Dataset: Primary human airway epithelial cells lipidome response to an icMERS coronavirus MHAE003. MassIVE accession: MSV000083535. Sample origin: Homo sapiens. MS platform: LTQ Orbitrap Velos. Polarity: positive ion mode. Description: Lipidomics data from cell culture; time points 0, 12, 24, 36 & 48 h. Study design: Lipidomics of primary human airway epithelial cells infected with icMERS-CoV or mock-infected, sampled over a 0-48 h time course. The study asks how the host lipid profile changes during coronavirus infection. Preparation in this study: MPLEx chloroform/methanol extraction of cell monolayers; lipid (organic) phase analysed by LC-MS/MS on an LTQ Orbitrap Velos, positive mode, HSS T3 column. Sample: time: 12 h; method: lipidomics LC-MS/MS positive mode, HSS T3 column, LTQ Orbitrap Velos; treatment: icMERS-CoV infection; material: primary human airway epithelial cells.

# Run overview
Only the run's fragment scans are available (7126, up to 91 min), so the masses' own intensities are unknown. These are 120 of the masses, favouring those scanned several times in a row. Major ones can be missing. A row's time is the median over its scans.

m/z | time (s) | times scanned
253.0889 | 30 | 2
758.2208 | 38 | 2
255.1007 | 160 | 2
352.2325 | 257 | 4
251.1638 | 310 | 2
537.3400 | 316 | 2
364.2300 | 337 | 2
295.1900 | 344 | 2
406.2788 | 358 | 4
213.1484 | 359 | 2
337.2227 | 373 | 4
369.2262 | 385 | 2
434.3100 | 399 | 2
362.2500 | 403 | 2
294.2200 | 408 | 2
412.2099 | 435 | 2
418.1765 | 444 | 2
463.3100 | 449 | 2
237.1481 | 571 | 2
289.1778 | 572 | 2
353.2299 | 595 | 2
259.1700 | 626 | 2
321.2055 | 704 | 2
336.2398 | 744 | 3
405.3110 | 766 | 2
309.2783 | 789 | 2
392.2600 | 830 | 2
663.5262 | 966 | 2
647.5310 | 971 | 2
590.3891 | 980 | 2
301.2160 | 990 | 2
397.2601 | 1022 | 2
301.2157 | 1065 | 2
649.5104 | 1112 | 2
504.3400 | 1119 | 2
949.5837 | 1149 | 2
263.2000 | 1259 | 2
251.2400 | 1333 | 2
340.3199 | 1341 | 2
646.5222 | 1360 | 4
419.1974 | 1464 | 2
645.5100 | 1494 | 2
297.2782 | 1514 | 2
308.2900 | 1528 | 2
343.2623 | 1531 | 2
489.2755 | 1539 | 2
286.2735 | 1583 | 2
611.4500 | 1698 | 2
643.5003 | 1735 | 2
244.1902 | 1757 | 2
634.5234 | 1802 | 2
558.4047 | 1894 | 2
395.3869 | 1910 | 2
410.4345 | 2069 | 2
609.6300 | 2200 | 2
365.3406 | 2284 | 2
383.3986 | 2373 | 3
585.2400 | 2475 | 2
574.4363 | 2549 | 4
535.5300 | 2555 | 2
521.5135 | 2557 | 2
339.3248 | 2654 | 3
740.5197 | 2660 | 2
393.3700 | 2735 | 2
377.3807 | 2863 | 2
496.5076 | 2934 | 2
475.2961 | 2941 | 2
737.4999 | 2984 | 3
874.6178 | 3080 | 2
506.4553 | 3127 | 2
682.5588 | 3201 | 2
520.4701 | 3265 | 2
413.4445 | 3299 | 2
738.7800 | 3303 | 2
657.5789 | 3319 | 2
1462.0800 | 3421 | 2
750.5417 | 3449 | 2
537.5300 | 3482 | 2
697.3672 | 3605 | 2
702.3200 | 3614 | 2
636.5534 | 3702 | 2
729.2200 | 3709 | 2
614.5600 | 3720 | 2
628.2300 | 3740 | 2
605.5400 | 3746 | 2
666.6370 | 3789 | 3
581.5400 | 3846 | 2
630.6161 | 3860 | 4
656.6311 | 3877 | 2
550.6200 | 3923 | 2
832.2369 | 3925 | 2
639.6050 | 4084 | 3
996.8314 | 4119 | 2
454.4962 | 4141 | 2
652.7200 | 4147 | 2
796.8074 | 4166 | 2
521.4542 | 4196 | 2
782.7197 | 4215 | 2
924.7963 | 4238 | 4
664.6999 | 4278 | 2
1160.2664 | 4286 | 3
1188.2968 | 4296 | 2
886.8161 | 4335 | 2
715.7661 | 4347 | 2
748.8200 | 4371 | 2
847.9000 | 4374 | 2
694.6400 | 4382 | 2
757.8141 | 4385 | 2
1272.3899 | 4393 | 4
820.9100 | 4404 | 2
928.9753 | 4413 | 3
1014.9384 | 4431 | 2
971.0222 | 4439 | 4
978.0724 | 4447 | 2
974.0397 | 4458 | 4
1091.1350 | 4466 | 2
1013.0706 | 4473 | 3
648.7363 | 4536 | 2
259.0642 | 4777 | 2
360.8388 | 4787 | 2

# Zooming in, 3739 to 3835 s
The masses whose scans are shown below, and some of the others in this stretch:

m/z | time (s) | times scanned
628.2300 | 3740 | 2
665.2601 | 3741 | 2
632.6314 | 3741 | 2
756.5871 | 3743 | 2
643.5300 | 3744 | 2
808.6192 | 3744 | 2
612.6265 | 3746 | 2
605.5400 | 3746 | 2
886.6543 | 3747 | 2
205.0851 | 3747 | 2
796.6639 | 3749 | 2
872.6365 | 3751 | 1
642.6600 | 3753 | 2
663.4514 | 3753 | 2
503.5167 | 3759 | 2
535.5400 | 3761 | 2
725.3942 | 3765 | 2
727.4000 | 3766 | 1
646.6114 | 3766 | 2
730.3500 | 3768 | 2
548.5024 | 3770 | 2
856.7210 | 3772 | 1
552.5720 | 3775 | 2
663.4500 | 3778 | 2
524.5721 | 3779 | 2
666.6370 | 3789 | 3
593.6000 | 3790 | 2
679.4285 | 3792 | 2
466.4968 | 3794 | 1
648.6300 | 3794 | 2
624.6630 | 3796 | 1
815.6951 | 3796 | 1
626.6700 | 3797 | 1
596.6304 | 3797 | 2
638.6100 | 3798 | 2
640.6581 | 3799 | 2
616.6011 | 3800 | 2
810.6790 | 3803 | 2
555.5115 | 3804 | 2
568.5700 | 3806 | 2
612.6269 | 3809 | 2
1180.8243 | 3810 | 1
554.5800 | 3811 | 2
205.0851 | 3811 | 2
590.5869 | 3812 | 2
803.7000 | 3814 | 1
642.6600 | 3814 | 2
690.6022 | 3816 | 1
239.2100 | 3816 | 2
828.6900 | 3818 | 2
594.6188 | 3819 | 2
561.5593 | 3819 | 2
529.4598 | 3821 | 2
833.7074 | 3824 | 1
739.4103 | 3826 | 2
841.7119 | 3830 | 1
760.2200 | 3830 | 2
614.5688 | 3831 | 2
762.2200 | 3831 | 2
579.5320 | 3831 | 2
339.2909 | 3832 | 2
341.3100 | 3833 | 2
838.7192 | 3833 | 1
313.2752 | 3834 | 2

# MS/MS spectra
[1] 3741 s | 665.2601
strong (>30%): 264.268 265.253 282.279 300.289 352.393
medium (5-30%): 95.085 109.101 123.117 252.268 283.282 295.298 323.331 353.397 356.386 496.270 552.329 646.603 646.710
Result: Fragments with one fitting formula: 123.117 C9H15+, 109.101 C8H13+, 95.085 C7H11+.

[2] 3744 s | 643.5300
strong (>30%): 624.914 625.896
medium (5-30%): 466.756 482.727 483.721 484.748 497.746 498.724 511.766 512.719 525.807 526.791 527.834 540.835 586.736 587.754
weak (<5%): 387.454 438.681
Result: Ion formula probably C39H72NaO5+. A better scan would help confirm this.

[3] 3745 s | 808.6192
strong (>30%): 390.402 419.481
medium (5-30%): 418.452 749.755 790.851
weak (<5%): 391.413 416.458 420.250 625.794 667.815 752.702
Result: Ion formula probably C47H87NO7P+. A better scan would help confirm this. Some main peaks are unassigned, so the spectrum may be mixed.

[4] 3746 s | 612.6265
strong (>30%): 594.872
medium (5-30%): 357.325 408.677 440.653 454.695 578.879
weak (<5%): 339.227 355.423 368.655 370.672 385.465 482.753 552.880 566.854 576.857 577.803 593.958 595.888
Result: Ion formula probably C39H82NO3+. A better scan would help confirm this. Some main peaks are unassigned, so the spectrum may be mixed.

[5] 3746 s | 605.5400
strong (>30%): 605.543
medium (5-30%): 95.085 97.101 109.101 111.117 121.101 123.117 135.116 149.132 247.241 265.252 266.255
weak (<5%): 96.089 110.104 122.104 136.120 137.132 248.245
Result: Tentative formulas, best first: C39H74O2P+ 0.81. Top candidate: [M+H]+ of C39H73O2P. Fragments with one fitting formula: 149.132 C11H17+, 137.132 C10H17+, 135.116 C10H15+, 123.117 C9H15+, 121.101 C9H13+, 111.117 C8H15+, 109.101 C8H13+, 97.101 C7H13+, 95.085 C7H11+.

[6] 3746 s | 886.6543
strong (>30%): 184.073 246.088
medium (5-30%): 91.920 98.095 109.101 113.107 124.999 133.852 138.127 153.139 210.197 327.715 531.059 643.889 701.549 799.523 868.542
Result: Fragments with one fitting formula: 153.139 C9H17N2+, 138.127 C9H16N+, 113.107 C6H13N2+, 109.101 C8H13+, 98.095 C6H12N+.

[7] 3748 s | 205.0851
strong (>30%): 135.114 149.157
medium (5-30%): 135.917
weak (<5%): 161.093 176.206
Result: Ion formula probably C12H13O3+. Some main peaks are unassigned, so the spectrum may be mixed.

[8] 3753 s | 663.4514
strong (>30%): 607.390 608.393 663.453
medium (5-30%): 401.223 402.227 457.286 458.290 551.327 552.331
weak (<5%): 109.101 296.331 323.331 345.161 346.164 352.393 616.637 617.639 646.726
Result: C42H64O4P+; most likely C42H63O4P as [M+H]+. No structure assigned. Estimated probability 0.97.
Annotated peaks:
  663.453 = C42H64O4P+ (precursor)
  607.390 = C38H56O4P+
  551.327 = C34H48O4P+
  457.286 = C28H42O3P+
  401.223 = C24H34O3P+
Structure candidates for C42H63O4P [M+H]+, most likely first:
  Tris(2,4-di-tert-butylphenyl)phosphate, CC(C)(C)c1ccc(OP(=O)(Oc2ccc(C(C)(C)C)cc2C(C)(C)C)Oc2ccc(C(C)(C)C)cc2C(C)(C)C)c(C(C)(C)C)c1: 0.07
  CC(C)(C)c1cc(P(=O)(c2cc(C(C)(C)C)c(O)c(C(C)(C)C)c2)c2cc(C(C)(C)C)c(O)c(C(C)(C)C)c2)cc(C(C)(C)C)c1O (in silico): 0.03
  tris(2,5-ditert-butylphenyl) phosphate, CC(C)(C)c1ccc(C(C)(C)C)c(OP(=O)(Oc2cc(C(C)(C)C)ccc2C(C)(C)C)Oc2cc(C(C)(C)C)ccc2C(C)(C)C)c1: 0.03
  not listed: 0.87

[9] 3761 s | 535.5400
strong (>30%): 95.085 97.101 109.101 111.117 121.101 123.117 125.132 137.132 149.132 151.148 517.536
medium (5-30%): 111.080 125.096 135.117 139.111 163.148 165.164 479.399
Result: Tentative formulas, best first: C36H71O2+ 0.47. Fragments with one fitting formula: 165.164 C12H21+, 163.148 C12H19+, 151.148 C11H19+, 149.132 C11H17+, 137.132 C10H17+, 135.117 C10H15+, 125.132 C9H17+, 123.117 C9H15+, 121.101 C9H13+, 111.117 C8H15+, 109.101 C8H13+, 97.101 C7H13+, 95.085 C7H11+.

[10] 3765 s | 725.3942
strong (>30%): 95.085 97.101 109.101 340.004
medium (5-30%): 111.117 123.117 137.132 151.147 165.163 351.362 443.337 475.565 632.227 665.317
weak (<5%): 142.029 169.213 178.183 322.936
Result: Fragments with one fitting formula: 165.163 C12H21+, 151.147 C11H19+, 137.132 C10H17+, 123.117 C9H15+, 111.117 C8H15+, 109.101 C8H13+, 97.101 C7H13+, 95.085 C7H11+.

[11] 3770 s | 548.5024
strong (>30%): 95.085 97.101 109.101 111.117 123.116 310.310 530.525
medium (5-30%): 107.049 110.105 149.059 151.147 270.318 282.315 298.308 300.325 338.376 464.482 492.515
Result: Ion formula probably C35H66NO3+. Estimated probability 0.77.
Annotated peaks:
  492.515 = C33H66NO+
  464.482 = C31H62NO+
  338.376 = C23H48N+
  310.310 = C20H40NO+
  300.325 = C19H42NO+
  298.308 = C19H40NO+
  282.315 = C19H40N+
  151.147 = C11H19+
  149.059 = C9H9O2+
  123.116 = C9H15+
  111.117 = C8H15+
  109.101 = C8H13+
  107.049 = C7H7O+
  97.101 = C7H13+
  95.085 = C7H11+

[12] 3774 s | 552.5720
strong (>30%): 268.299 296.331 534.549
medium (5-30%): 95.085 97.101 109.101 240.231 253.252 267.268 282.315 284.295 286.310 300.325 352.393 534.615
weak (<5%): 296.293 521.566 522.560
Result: C36H74NO2+; most likely C36H73NO2 as [M+H]+. No structure assigned. Estimated probability 0.73.
Annotated peaks:
  522.560 = C35H72NO+
  352.393 = C24H50N+
  300.325 = C19H42NO+
  296.331 = C20H42N+
  286.310 = C18H40NO+
  284.295 = C18H38NO+
  282.315 = C19H40N+
  268.299 = C18H38N+
  267.268 = C18H35O+
  253.252 = C17H33O+
  240.231 = C15H30NO+
  109.101 = C8H13+
  97.101 = C7H13+
  95.085 = C7H11+
Structure candidates for C36H73NO2 [M+H]+, most likely first:
  N-(1-hydroxyoctadecan-2-yl)octadecanamide, CCCCCCCCCCCCCCCCCC(=O)NC(CO)CCCCCCCCCCCCCCCC: 0.06
  N-hydroxy-N-octadecyloctadecanamide, CCCCCCCCCCCCCCCCCCN(O)C(=O)CCCCCCCCCCCCCCCCC: 0.05
  not listed: 0.89

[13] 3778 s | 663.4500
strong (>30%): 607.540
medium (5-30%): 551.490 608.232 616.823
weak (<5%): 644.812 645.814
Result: Ion formula C42H64O4P+; adduct and structure open. A better scan would help confirm this. Some main peaks are unassigned, so the spectrum may be mixed.

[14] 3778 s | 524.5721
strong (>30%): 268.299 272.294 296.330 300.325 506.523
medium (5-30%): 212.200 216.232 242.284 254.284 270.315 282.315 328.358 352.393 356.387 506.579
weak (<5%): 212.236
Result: Tentative formulas, best first: C35H74NO+ 0.43.

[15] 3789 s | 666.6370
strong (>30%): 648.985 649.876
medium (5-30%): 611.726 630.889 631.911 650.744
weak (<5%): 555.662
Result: Ion formula probably C42H84NO4+. Some main peaks are unassigned, so the spectrum may be mixed.

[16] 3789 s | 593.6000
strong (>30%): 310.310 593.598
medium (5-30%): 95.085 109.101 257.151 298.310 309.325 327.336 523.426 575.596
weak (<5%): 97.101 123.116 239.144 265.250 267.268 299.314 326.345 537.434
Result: Ion formula probably C38H77N2O2+. A better scan would help confirm this. Estimated probability 0.65.
Annotated peaks:
  593.598 = C38H77N2O2+ (precursor)
  327.336 = C20H43N2O+
  310.310 = C20H40NO+
  309.325 = C20H41N2+
  298.310 = C19H40NO+
  123.116 = C9H15+
  109.101 = C8H13+
  95.085 = C7H11+
Structure candidates for C38H76N2O2 [M+H]+, most likely first:
  CCCCCCCCCCCCCCCCCC(=O)NCCNC(=O)CCCCCCCCCCCCCCCCC: 0.40
  not listed: 0.60

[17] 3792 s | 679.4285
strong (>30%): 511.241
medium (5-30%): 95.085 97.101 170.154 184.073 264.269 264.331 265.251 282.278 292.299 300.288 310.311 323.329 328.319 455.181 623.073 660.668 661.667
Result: Fragments with one fitting formula: 97.101 C7H13+, 95.085 C7H11+.

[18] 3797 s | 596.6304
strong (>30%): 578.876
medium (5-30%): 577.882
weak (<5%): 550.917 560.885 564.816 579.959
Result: Reads as inorganic or metal-containing ion. Estimated probability 0.80.

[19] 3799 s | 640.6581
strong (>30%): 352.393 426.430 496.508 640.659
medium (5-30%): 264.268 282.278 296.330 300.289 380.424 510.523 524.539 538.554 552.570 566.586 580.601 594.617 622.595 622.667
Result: Tentative formulas, best first: C41H86NO3+ 0.27. Neutral losses: C2H6O to 594.617.

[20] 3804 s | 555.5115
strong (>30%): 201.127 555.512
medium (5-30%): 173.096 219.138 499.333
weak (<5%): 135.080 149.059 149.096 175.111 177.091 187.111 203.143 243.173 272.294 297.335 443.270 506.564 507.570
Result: Tentative formulas, best first: C38H67O2+ 0.84. Under C38H67O2+: fragments: 219.138 C14H19O2+, 201.127 C14H17O+, 173.096 C12H13O+.

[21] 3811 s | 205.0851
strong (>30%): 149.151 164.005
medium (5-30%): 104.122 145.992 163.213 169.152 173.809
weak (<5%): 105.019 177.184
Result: Ion formula probably C12H13O3+. Some main peaks are unassigned, so the spectrum may be mixed.

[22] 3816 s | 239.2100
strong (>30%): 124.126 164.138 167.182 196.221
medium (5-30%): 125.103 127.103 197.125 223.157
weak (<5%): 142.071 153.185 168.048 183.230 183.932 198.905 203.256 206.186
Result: Ion formula C14H27N2O+; adduct and structure open. A better scan would help confirm this. Some main peaks are unassigned, so the spectrum may be mixed.

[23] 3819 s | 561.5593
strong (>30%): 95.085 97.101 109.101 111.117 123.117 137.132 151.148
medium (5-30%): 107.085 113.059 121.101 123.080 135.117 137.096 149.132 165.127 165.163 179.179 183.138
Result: C38H73O2+; most likely C38H72O2 as [M+H]+. No structure assigned. Estimated probability 0.78.
Annotated peaks:
  183.138 = C11H19O2+
  179.179 = C13H23+
  165.163 = C12H21+
  165.127 = C11H17O+
  151.148 = C11H19+
  149.132 = C11H17+
  137.132 = C10H17+
  137.096 = C9H13O+
  135.117 = C10H15+
  123.117 = C9H15+
  123.080 = C8H11O+
  121.101 = C9H13+
  113.059 = C6H9O2+
  111.117 = C8H15+
  109.101 = C8H13+
  107.085 = C8H11+
  97.101 = C7H13+
  95.085 = C7H11+

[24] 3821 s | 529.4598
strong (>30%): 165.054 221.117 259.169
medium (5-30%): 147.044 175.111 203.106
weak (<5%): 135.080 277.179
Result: [M+H]+ of C35H60O3; a weak lead is CCCCCCCCCCCCCCCCCCOC(=O)C=Cc1cc(C(C)(C)C)c(O)c(C(C)(C)C)c1 or something close to it. Estimated probability 0.70.
Annotated peaks:
  259.169 = C17H23O2+
  221.117 = C13H17O3+
  203.106 = C13H15O2+
  175.111 = C12H15O+
  165.054 = C9H9O3+
  147.044 = C9H7O2+

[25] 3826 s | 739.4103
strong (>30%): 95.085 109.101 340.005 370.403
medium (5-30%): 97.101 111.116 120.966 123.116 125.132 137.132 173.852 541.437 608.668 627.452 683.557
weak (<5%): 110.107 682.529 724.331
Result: Fragments with one fitting formula: 137.132 C10H17+, 125.132 C9H17+, 123.116 C9H15+, 111.116 C8H15+, 109.101 C8H13+, 97.101 C7H13+, 95.085 C7H11+.

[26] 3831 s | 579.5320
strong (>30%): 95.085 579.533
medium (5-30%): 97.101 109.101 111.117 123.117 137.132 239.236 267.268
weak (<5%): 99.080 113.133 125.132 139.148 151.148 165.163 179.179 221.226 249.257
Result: Ion formula probably C37H71O4+.
Annotated peaks:
  579.533 = C37H71O4+ (precursor)
  267.268 = C18H35O+
  249.257 = C18H33+
  239.236 = C16H31O+
  221.226 = C16H29+
  165.163 = C12H21+
  151.148 = C11H19+
  137.132 = C10H17+
  125.132 = C9H17+
  123.117 = C9H15+
  111.117 = C8H15+
  109.101 = C8H13+
  97.101 = C7H13+
  95.085 = C7H11+

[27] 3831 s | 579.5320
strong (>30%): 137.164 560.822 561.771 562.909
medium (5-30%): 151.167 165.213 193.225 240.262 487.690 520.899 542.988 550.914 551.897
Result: Ion formula C37H71O4+; adduct and structure open. A better scan would help confirm this.

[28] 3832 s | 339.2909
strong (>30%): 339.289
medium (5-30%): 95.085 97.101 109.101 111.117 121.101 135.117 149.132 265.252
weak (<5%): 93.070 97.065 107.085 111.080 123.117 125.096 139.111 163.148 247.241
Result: C21H39O3+; most likely C21H40O4 as [M+H-H2O]+. No structure assigned. Estimated probability 0.84.
Annotated peaks:
  339.289 = C21H39O3+ (precursor)
  265.252 = C18H33O+
  247.241 = C18H31+
  163.148 = C12H19+
  149.132 = C11H17+
  139.111 = C9H15O+
  135.117 = C10H15+
  125.096 = C8H13O+
  123.117 = C9H15+
  121.101 = C9H13+
  111.117 = C8H15+
  111.080 = C7H11O+
  109.101 = C8H13+
  107.085 = C8H11+
  97.101 = C7H13+
  97.065 = C6H9O+
  95.085 = C7H11+
  93.070 = C7H9+

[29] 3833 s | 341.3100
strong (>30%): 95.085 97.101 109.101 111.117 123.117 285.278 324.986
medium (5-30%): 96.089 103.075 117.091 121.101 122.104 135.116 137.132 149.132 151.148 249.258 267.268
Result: Fragments with one fitting formula: 137.132 C10H17+, 135.116 C10H15+, 123.117 C9H15+, 121.101 C9H13+, 111.117 C8H15+, 109.101 C8H13+, 97.101 C7H13+, 95.085 C7H11+.

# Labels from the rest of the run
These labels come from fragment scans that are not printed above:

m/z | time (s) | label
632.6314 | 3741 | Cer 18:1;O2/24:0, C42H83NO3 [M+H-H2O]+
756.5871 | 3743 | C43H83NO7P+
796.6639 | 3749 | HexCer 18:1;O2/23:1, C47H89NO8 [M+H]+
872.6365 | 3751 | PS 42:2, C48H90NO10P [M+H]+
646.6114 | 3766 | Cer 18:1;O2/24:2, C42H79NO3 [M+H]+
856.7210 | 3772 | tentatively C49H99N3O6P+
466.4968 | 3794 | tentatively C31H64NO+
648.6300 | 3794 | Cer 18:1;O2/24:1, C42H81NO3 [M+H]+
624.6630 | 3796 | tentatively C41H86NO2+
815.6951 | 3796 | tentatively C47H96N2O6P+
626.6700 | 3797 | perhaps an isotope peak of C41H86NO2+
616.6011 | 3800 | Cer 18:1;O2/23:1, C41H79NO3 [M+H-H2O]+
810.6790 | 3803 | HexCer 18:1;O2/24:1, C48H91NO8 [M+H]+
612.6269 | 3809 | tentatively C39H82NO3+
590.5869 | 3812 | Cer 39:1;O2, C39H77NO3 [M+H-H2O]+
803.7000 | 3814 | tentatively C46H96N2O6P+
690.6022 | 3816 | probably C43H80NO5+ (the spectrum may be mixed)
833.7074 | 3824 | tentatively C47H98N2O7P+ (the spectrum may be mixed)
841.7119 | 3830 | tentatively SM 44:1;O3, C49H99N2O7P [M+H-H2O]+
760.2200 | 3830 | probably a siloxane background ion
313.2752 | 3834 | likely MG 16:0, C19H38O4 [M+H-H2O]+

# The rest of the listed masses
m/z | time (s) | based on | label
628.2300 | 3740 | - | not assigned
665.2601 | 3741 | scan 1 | not assigned
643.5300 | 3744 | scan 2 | tentatively C39H72NaO5+
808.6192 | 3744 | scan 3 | tentatively C47H87NO7P+ (the spectrum may be mixed)
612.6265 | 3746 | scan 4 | tentatively C39H82NO3+ (the spectrum may be mixed)
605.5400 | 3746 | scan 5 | not assigned
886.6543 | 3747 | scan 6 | not assigned
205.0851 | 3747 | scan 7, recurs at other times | tentatively C12H13O3+ (the spectrum may be mixed) (perhaps background, or a peak's tail)
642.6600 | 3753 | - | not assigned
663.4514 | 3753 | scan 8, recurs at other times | probably C42H63O4P [M+H]+ (perhaps background, or a peak's tail)
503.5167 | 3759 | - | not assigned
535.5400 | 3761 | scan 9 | not assigned
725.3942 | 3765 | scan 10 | not assigned
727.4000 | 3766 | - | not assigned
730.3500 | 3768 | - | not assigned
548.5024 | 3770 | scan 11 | tentatively C35H66NO3+
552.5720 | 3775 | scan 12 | probably C36H73NO2 [M+H]+
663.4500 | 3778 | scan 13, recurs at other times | probably C42H64O4P+ (the spectrum may be mixed) (perhaps background, or a peak's tail)
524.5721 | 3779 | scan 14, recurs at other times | not assigned (perhaps background, or a peak's tail)
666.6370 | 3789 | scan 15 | tentatively C42H84NO4+ (the spectrum may be mixed)
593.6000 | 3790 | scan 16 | tentatively C38H77N2O2+
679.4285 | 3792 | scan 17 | not assigned
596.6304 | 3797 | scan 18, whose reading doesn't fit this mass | not assigned
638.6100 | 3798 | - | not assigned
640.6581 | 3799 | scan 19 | not assigned
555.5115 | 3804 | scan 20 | not assigned
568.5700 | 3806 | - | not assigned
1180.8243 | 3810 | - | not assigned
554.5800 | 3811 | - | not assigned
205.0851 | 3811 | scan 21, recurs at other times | tentatively C12H13O3+ (the spectrum may be mixed) (perhaps background, or a peak's tail)
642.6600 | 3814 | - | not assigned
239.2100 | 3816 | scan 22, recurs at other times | probably C14H27N2O+ (the spectrum may be mixed) (perhaps background, or a peak's tail)
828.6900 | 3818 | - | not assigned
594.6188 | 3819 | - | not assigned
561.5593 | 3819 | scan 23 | probably C38H72O2 [M+H]+
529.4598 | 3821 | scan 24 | tentatively CCCCCCCCCCCCCCCCCCOC(=O)C=Cc1cc(C(C)(C)C)c(O)c(C(C)(C)C)c1 or an isomer, C35H60O3 [M+H]+, usually a lab contaminant
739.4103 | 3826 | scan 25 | not assigned
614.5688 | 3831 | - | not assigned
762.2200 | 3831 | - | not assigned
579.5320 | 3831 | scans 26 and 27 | tentatively C37H71O4+
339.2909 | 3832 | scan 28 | probably C21H40O4 [M+H-H2O]+
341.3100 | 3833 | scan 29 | not assigned
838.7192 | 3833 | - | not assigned